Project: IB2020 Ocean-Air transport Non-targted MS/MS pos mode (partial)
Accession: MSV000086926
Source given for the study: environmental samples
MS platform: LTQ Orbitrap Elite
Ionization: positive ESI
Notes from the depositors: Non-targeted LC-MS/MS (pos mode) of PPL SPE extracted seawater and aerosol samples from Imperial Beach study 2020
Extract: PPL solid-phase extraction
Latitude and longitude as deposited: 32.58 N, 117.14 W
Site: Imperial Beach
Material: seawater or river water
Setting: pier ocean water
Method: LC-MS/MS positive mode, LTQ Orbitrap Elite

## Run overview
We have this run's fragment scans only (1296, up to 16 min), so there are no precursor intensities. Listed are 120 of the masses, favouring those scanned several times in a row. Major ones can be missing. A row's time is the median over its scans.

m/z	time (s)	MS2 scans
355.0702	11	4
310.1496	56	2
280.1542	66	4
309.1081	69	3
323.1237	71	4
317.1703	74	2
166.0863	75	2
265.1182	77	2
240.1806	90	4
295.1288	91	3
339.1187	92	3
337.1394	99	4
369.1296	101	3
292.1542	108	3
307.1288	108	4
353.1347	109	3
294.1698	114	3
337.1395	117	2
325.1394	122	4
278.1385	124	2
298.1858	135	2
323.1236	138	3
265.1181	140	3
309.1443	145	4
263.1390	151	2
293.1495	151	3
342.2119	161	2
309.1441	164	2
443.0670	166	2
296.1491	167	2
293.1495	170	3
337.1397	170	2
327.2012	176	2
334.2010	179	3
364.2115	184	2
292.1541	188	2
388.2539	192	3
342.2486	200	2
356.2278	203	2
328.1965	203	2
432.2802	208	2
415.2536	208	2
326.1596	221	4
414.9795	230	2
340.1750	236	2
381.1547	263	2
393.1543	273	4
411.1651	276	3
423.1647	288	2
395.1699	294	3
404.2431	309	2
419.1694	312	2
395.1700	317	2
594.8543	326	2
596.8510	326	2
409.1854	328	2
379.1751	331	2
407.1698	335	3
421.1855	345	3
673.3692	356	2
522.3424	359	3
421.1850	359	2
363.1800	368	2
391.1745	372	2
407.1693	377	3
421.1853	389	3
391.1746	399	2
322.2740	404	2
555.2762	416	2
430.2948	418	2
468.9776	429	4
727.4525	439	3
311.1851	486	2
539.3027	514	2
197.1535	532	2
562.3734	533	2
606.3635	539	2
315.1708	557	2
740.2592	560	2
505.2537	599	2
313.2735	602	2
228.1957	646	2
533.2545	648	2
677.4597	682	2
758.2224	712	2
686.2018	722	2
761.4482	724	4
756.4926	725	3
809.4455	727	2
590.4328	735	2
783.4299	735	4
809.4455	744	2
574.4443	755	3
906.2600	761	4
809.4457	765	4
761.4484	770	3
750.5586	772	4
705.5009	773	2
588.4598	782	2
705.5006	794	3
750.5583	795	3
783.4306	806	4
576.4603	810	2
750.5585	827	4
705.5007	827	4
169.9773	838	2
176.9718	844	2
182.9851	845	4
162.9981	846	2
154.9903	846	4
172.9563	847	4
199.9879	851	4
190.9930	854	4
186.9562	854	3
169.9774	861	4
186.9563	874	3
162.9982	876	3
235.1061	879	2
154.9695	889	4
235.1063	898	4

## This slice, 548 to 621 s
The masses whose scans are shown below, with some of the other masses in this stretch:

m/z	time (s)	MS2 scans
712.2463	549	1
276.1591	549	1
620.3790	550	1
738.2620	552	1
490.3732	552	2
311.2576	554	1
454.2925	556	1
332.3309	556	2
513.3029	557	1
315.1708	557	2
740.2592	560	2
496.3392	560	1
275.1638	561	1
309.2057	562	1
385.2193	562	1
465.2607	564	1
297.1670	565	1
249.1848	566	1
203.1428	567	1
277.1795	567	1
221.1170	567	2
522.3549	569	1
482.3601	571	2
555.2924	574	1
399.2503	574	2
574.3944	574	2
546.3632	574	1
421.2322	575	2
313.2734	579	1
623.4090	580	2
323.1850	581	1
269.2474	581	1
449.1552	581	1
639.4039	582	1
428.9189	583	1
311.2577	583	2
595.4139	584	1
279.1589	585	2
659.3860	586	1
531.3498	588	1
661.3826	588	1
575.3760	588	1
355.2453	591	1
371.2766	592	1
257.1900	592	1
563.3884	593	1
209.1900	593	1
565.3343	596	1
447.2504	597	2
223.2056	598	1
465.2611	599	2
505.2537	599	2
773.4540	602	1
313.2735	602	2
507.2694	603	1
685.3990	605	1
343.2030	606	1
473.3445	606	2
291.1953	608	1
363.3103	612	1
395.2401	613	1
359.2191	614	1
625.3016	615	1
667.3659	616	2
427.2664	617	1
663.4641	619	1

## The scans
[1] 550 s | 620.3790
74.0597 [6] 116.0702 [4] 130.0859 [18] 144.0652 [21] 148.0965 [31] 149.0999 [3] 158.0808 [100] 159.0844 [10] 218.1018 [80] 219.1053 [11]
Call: Low-mass fragments fit 158.0808 C7H12NO3+, 148.0965 C6H14NO3+, 144.0652 C6H10NO3+, 130.0859 C6H12NO2+, 74.0597 C3H8NO+.

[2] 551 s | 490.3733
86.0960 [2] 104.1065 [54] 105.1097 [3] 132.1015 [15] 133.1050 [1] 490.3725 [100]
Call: Likely LDGCC 16:0, CCCCCCCCCCCCCCCC(=O)OCC(O)COC(OCC[N+](C)(C)C)C(=O)[O-] or a close isomer (C26H51NO7, [M+H]+).
Assigned peaks:
  104.1065 C5H14NO+
  132.1015 C6H14NO2+
  490.3725 precursor

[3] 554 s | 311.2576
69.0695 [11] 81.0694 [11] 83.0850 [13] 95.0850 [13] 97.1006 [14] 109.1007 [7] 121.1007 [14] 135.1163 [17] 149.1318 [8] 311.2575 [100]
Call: Ion C19H35O3+, likely [M+H-H2O]+ of C19H36O4; structure open. Class: Glycerolipids.
Assigned peaks:
  69.0695 C5H9+
  81.0694 C6H9+
  83.0850 C6H11+
  95.0850 C7H11+
  97.1006 C7H13+
  109.1007 C8H13+
  121.1007 C9H13+
  135.1163 C10H15+
  149.1318 C11H17+
  311.2575 precursor

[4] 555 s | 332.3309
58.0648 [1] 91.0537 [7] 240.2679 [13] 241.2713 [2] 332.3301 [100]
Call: [M]+ of C23H42N: Benzyl-dimethyl-tetradecylammonium, CCCCCCCCCCCCCC[N+](C)(C)Cc1ccccc1, or an isomer much like it. Class: Benzene and substituted derivatives.
Assigned peaks:
  58.0648 C3H8N+
  91.0537 C7H7+
  240.2679 C16H34N+
  332.3301 precursor

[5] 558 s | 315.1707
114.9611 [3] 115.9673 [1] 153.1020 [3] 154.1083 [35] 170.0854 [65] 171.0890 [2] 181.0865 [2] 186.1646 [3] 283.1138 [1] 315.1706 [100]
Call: Low-mass fragments fit 154.1083 C6H12N5+, 153.1020 C8H13N2O+.

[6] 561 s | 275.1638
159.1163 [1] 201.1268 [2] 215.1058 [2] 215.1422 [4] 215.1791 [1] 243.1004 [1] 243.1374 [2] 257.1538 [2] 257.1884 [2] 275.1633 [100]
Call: Composition C17H23O3+; not identified further.
Assigned peaks:
  159.1163 C12H15+
  201.1268 C14H17O+
  215.1058 C14H15O2+
  215.1422 C15H19O+
  243.1374 C16H19O2+
  275.1633 precursor

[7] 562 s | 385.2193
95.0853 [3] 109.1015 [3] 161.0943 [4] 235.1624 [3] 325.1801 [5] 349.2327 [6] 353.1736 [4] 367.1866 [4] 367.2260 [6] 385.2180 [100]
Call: Best ion formula, uncertain: C18H34NaO7+. Another ion of the same compound would help confirm this.

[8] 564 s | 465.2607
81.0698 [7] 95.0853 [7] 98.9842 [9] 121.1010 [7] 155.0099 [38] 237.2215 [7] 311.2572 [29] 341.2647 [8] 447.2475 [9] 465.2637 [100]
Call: Mass differences fit H2O to 447.2475. Low-mass fragments fit 121.1010 C9H13+, 95.0853 C7H11+, 81.0698 C6H9+.

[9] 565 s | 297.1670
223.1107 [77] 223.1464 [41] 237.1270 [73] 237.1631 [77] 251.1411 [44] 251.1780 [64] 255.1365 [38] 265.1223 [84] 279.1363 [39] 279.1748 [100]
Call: No confident match or formula.

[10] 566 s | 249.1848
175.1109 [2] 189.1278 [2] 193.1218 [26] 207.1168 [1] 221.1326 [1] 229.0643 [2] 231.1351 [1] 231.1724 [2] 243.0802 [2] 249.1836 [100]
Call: Composition C16H25O2+; not identified further. This scan alone may not settle the call.
Assigned peaks:
  175.1109 C12H15O+
  193.1218 C12H17O2+
  231.1724 C16H23O+
  249.1836 precursor

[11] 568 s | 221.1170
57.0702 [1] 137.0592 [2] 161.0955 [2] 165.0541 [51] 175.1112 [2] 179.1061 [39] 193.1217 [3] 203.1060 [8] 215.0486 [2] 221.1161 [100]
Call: Composition C13H17O3+; not identified further.
Assigned peaks:
  137.0592 C8H9O2+
  161.0955 C11H13O+
  165.0541 C9H9O3+
  179.1061 C11H15O2+
  193.1217 C12H17O2+
  203.1060 C13H15O2+
  221.1161 precursor

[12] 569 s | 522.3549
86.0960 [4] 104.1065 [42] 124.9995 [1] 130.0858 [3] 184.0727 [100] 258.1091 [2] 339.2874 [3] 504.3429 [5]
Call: [M+H]+ of LPC 18:1, C26H52NO7P (rule-based lipid annotation).
Assigned peaks:
  86.0960 C5H12N+
  104.1065 C5H14NO+
  184.0727 C5H15NO4P+
  504.3429 C26H51NO6P+

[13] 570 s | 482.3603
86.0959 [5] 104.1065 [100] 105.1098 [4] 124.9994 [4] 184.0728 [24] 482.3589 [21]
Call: Likely the lipid LPC O-16:0 (C24H52NO6P, [M+H]+).
Assigned peaks:
  86.0959 C5H12N+
  104.1065 C5H14NO+
  124.9994 C2H6O4P+
  184.0728 C5H15NO4P+
  482.3589 precursor

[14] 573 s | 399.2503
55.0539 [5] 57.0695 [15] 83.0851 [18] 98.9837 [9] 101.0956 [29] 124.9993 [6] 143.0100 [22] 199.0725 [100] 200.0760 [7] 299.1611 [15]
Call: Neutral formula C18H39O7P ([M+H]+); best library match Tri(butoxyethyl)phosphate, SMILES CCCCOCCOP(=O)(OCCOCCCC)OCCOCCCC. No standard was run, so an isomer is possible. Compound class: Organic acids and derivatives > Organic phosphoric acids and derivatives.
Assigned peaks:
  57.0695 C4H9+
  83.0851 C6H11+
  98.9837 H4O4P+
  101.0956 C6H13O+
  124.9993 C2H6O4P+
  143.0100 C2H8O5P+
  199.0725 C6H16O5P+
  299.1611 C12H28O6P+

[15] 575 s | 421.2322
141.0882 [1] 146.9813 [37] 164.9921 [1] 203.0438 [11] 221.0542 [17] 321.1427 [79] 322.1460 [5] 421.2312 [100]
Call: Appears at about the same time as scan 14, and the two masses fit one molecule, C18H39O7P, as [M+H]+ there and [M+Na]+ here. So this ion is probably C18H39NaO7P+.
Assigned peaks:
  146.9813 C2H5NaO4P+
  203.0438 C6H13NaO4P+
  221.0542 C6H15NaO5P+
  321.1427 C12H27NaO6P+
  421.2312 precursor
Possible structures for C18H39O7P [M+Na]+ (probability):
  Tri(butoxyethyl)phosphate, CCCCOCCOP(=O)(OCCOCCCC)OCCOCCCC (17%)
  none of these (83%)

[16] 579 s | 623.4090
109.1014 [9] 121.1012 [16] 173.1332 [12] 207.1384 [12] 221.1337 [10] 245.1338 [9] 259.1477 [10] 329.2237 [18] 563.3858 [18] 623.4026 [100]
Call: Mass differences fit C2H4O2 to 563.3858. Low-mass fragments fit 121.1012 C9H13+.

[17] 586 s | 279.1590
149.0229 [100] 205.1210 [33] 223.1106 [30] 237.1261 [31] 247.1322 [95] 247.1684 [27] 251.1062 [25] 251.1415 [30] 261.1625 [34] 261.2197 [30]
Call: Composition C16H23O4+; not identified further.
Assigned peaks:
  149.0229 C8H5O3+
  205.1210 C13H17O2+
  247.1322 C15H19O3+
Possible structures (probability):
  Dibutyl phthalate, CCCCOC(=O)c1ccccc1C(=O)OCCCC as [M+H]+ (10%)
  COC1(C)CC2=C(C(O)OC2=O)C(O)C2CC(C)(C)CC21 as [M+H-H2O]+ (4%)
  Diisobutyl phthalate, CC(C)COC(=O)c1ccccc1C(=O)OCC(C)C as [M+H]+ (3%)
  none of these (83%)

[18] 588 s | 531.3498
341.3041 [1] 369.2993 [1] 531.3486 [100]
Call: Ion C26H52NaO9+, likely [M+Na]+ of C26H52O9; structure open. Another ion of the same compound would help confirm this.
Assigned peaks:
  341.3041 C21H41O3+
  369.2993 C22H41O4+
  531.3486 precursor

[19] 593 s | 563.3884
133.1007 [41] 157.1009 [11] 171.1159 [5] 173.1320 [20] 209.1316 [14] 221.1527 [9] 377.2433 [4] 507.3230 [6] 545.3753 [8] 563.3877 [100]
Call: Ion C40H51O2+, likely [M+H]+ of C40H50O2; structure open. Class: Prenol lipids.
Assigned peaks:
  133.1007 C10H13+
  157.1009 C12H13+
  171.1159 C13H15+
  173.1320 C13H17+
  209.1316 C16H17+
  221.1527 C14H21O2+
  507.3230 C36H43O2+
  545.3753 C40H49O+
  563.3877 precursor

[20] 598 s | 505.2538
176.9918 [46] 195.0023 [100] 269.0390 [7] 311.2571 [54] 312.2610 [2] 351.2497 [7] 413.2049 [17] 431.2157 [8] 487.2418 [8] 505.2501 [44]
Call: [M+Na]+ of LPG 16:1, C22H43O9P.
Assigned peaks:
  176.9918 C3H7NaO5P+
  195.0023 C3H9NaO6P+
  269.0390 C6H15NaO8P+
  311.2571 C19H35O3+
  351.2497 C19H36NaO4+
  413.2049 C19H35NaO6P+
  431.2157 C19H37NaO7P+
  487.2418 C22H41NaO8P+
  505.2501 precursor

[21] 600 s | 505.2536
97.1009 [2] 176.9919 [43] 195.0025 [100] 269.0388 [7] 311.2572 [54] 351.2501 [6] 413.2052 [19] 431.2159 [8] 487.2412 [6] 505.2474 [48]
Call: [M+Na]+ of LPG 16:1, C22H43O9P.
Assigned peaks:
  176.9919 C3H7NaO5P+
  195.0025 C3H9NaO6P+
  269.0388 C6H15NaO8P+
  311.2572 C19H35O3+
  351.2501 C19H36NaO4+
  413.2052 C19H35NaO6P+
  431.2159 C19H37NaO7P+
  487.2412 C22H41NaO8P+
  505.2474 precursor

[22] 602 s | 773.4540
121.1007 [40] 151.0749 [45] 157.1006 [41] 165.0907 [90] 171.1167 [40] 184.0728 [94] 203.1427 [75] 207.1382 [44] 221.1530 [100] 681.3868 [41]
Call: Low-mass fragments fit 165.0907 C10H13O2+, 157.1006 C12H13+, 151.0749 C9H11O2+, 121.1007 C9H13+.

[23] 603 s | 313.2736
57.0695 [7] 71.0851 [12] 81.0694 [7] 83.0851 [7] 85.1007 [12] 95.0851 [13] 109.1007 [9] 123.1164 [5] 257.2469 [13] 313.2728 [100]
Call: Composition C19H37O3+; not identified further. Class: Glycerolipids.
Assigned peaks:
  57.0695 C4H9+
  71.0851 C5H11+
  81.0694 C6H9+
  83.0851 C6H11+
  85.1007 C6H13+
  95.0851 C7H11+
  109.1007 C8H13+
  123.1164 C9H15+
  257.2469 C16H33O2+
  313.2728 precursor

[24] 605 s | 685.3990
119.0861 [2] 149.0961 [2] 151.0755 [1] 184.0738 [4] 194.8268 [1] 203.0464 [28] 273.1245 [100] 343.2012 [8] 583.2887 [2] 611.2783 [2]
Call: Ion C36H63O8P2+, likely [2M+H]+ of C18H31O4P; structure open. Class: Organic phosphoric acids and derivatives. Another ion of the same compound would help confirm this.
Assigned peaks:
  203.0464 C8H12O4P+
  273.1245 C13H22O4P+
  343.2012 C18H32O4P+

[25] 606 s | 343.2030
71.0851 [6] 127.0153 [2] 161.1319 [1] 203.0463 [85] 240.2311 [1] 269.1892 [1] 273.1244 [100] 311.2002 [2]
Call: Comes out with scan 24, and the two masses fit one molecule, C18H31O4P, as [2M+H]+ there and [M+H]+ here. So this ion is probably C18H32O4P+.
Assigned peaks:
  71.0851 C5H11+
  203.0463 C8H12O4P+
  273.1244 C13H22O4P+
Possible structures for C18H31O4P [M+H]+ (probability):
  CCC(C)(C)c1ccc(OP(=O)(OC)OC)c(C(C)(C)CC)c1 (in silico) (20%)
  none of these (80%)

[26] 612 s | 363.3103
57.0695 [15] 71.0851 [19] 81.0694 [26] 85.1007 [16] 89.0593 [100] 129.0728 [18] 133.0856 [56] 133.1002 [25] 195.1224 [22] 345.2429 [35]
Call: Likely 3,6,9,12-Tetraoxatetracosan-1-ol, CCCCCCCCCCCCOCCOCCOCCOCCO or a close isomer (C20H42O5, [M+H]+). Class: Organooxygen compounds.
Assigned peaks:
  57.0695 C4H9+
  71.0851 C5H11+
  81.0694 C6H9+
  85.1007 C6H13+
  133.1002 C10H13+
  195.1224 C8H19O5+
Possible structures for C20H42O5 [M+H]+ (probability):
  3,6,9,12-Tetraoxatetracosan-1-ol, CCCCCCCCCCCCOCCOCCOCCOCCO (21%)
  none of these (79%)

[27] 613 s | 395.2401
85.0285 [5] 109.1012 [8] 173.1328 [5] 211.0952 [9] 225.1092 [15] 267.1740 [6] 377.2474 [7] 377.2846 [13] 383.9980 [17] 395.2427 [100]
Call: Low-mass fragments fit 85.0285 C4H5O2+.

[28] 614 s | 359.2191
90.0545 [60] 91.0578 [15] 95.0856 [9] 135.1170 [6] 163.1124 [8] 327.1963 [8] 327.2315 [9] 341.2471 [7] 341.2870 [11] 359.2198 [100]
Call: Best ion formula, uncertain: C20H32NaO4+.

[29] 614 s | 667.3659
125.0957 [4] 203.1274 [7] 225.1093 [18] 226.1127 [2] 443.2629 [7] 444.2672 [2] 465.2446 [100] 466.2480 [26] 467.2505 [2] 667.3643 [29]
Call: Ion C33H56NaO12+, likely [M+Na]+ of C33H56O12; structure open. Class: Glycerolipids.
Assigned peaks:
  203.1274 C10H19O4+
  225.1093 C10H18NaO4+
  443.2629 C23H39O8+
  465.2446 C23H38NaO8+
  667.3643 precursor
Possible structures for C33H56O12 [M+Na]+ (probability):
  COC(=O)CCCCCCCC(=O)OCC(COC(=O)CCCCCCCC(=O)OC)OC(=O)CCCCCCCC(=O)OC (in silico) (20%)
  none of these (80%)

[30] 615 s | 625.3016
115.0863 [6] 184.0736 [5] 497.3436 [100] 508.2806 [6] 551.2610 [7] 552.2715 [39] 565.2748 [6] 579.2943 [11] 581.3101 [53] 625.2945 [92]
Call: Mass differences fit CO2 to 581.3101, CH2O2 to 579.2943. Low-mass fragments fit 115.0863 C5H11N2O+.

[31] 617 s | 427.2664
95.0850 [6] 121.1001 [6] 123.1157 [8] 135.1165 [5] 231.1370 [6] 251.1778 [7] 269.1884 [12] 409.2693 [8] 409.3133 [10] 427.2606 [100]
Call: Low-mass fragments fit 135.1165 C10H15+, 95.0850 C7H11+.

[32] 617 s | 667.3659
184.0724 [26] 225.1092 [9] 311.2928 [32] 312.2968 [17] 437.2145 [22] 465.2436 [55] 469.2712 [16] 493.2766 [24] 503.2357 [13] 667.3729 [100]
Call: Unknown.

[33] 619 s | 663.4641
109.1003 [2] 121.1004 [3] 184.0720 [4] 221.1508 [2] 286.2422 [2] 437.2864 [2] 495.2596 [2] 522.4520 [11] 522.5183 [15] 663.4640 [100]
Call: Composition C33H68NaO11+; not identified further. Another ion of the same compound would help confirm this.

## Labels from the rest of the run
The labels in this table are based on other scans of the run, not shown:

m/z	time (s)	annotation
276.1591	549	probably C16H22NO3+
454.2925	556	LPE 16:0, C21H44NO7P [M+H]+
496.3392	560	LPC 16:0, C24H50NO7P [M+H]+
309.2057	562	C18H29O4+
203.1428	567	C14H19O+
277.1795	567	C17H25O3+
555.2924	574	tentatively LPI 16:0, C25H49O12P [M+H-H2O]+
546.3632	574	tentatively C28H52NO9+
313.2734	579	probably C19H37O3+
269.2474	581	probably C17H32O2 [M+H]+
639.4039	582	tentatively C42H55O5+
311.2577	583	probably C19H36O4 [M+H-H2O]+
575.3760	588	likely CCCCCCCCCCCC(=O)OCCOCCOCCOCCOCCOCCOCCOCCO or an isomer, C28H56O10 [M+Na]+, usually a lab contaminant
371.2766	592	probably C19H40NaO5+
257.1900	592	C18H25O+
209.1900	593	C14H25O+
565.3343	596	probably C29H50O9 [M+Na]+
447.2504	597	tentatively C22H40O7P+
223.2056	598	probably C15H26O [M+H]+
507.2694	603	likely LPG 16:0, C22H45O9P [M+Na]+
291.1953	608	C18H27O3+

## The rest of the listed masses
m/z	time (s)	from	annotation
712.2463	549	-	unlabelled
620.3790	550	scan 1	unlabelled
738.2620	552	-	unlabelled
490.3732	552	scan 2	likely LDGCC 16:0 or an isomer, C26H51NO7 [M+H]+
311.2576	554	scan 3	probably C19H36O4 [M+H-H2O]+
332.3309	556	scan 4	Benzyl-dimethyl-tetradecylammonium or an isomer, C23H42N [M]+, usually a lab contaminant
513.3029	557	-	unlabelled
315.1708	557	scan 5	unlabelled
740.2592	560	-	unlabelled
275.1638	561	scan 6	C17H23O3+
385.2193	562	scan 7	tentatively C18H34NaO7+
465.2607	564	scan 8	unlabelled
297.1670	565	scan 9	unlabelled
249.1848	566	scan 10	probably C16H25O2+
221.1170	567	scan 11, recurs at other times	C13H17O3+ (perhaps background, or a peak's tail)
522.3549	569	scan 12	LPC 18:1, C26H52NO7P [M+H]+
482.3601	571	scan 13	likely LPC O-16:0, C24H52NO6P [M+H]+
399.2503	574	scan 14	putatively Tri(butoxyethyl)phosphate, C18H39O7P [M+H]+, usually a lab contaminant
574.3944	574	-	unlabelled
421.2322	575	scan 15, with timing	probably [M+Na]+ of the molecule that gives 399.2503 (putatively Tri(butoxyethyl)phosphate), usually a lab contaminant
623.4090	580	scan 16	unlabelled
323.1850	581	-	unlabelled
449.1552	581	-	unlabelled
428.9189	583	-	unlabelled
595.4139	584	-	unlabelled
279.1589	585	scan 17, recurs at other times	C16H23O4+ (perhaps background, or a peak's tail)
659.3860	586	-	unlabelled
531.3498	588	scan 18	probably C26H52O9 [M+Na]+
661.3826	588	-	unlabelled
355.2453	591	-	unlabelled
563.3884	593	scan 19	probably C40H50O2 [M+H]+
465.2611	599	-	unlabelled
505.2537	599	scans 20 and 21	LPG 16:1, C22H43O9P [M+Na]+
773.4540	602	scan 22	unlabelled
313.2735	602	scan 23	C19H37O3+
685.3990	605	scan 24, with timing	probably [2M+H]+ of the molecule that gives 343.2030 (C18H31O4P)
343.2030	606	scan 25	probably C18H31O4P [M+H]+
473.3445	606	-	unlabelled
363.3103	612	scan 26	likely 3,6,9,12-Tetraoxatetracosan-1-ol or an isomer, C20H42O5 [M+H]+, usually a lab contaminant
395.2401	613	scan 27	unlabelled
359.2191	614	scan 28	tentatively C20H32NaO4+
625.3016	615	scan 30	unlabelled
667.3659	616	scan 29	probably C33H56O12 [M+Na]+
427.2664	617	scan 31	unlabelled
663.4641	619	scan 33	probably C33H68NaO11+

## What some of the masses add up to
- At 574 s, 2 masses probably come from one molecule, putatively Tri(butoxyethyl)phosphate (C18H39O7P), usually a lab contaminant: 399.2503 [M+H]+ and 421.2322 [M+Na]+.
- At 606 s, 2 masses probably come from one molecule, C18H31O4P: 343.2030 [M+H]+ and 685.3990 [2M+H]+.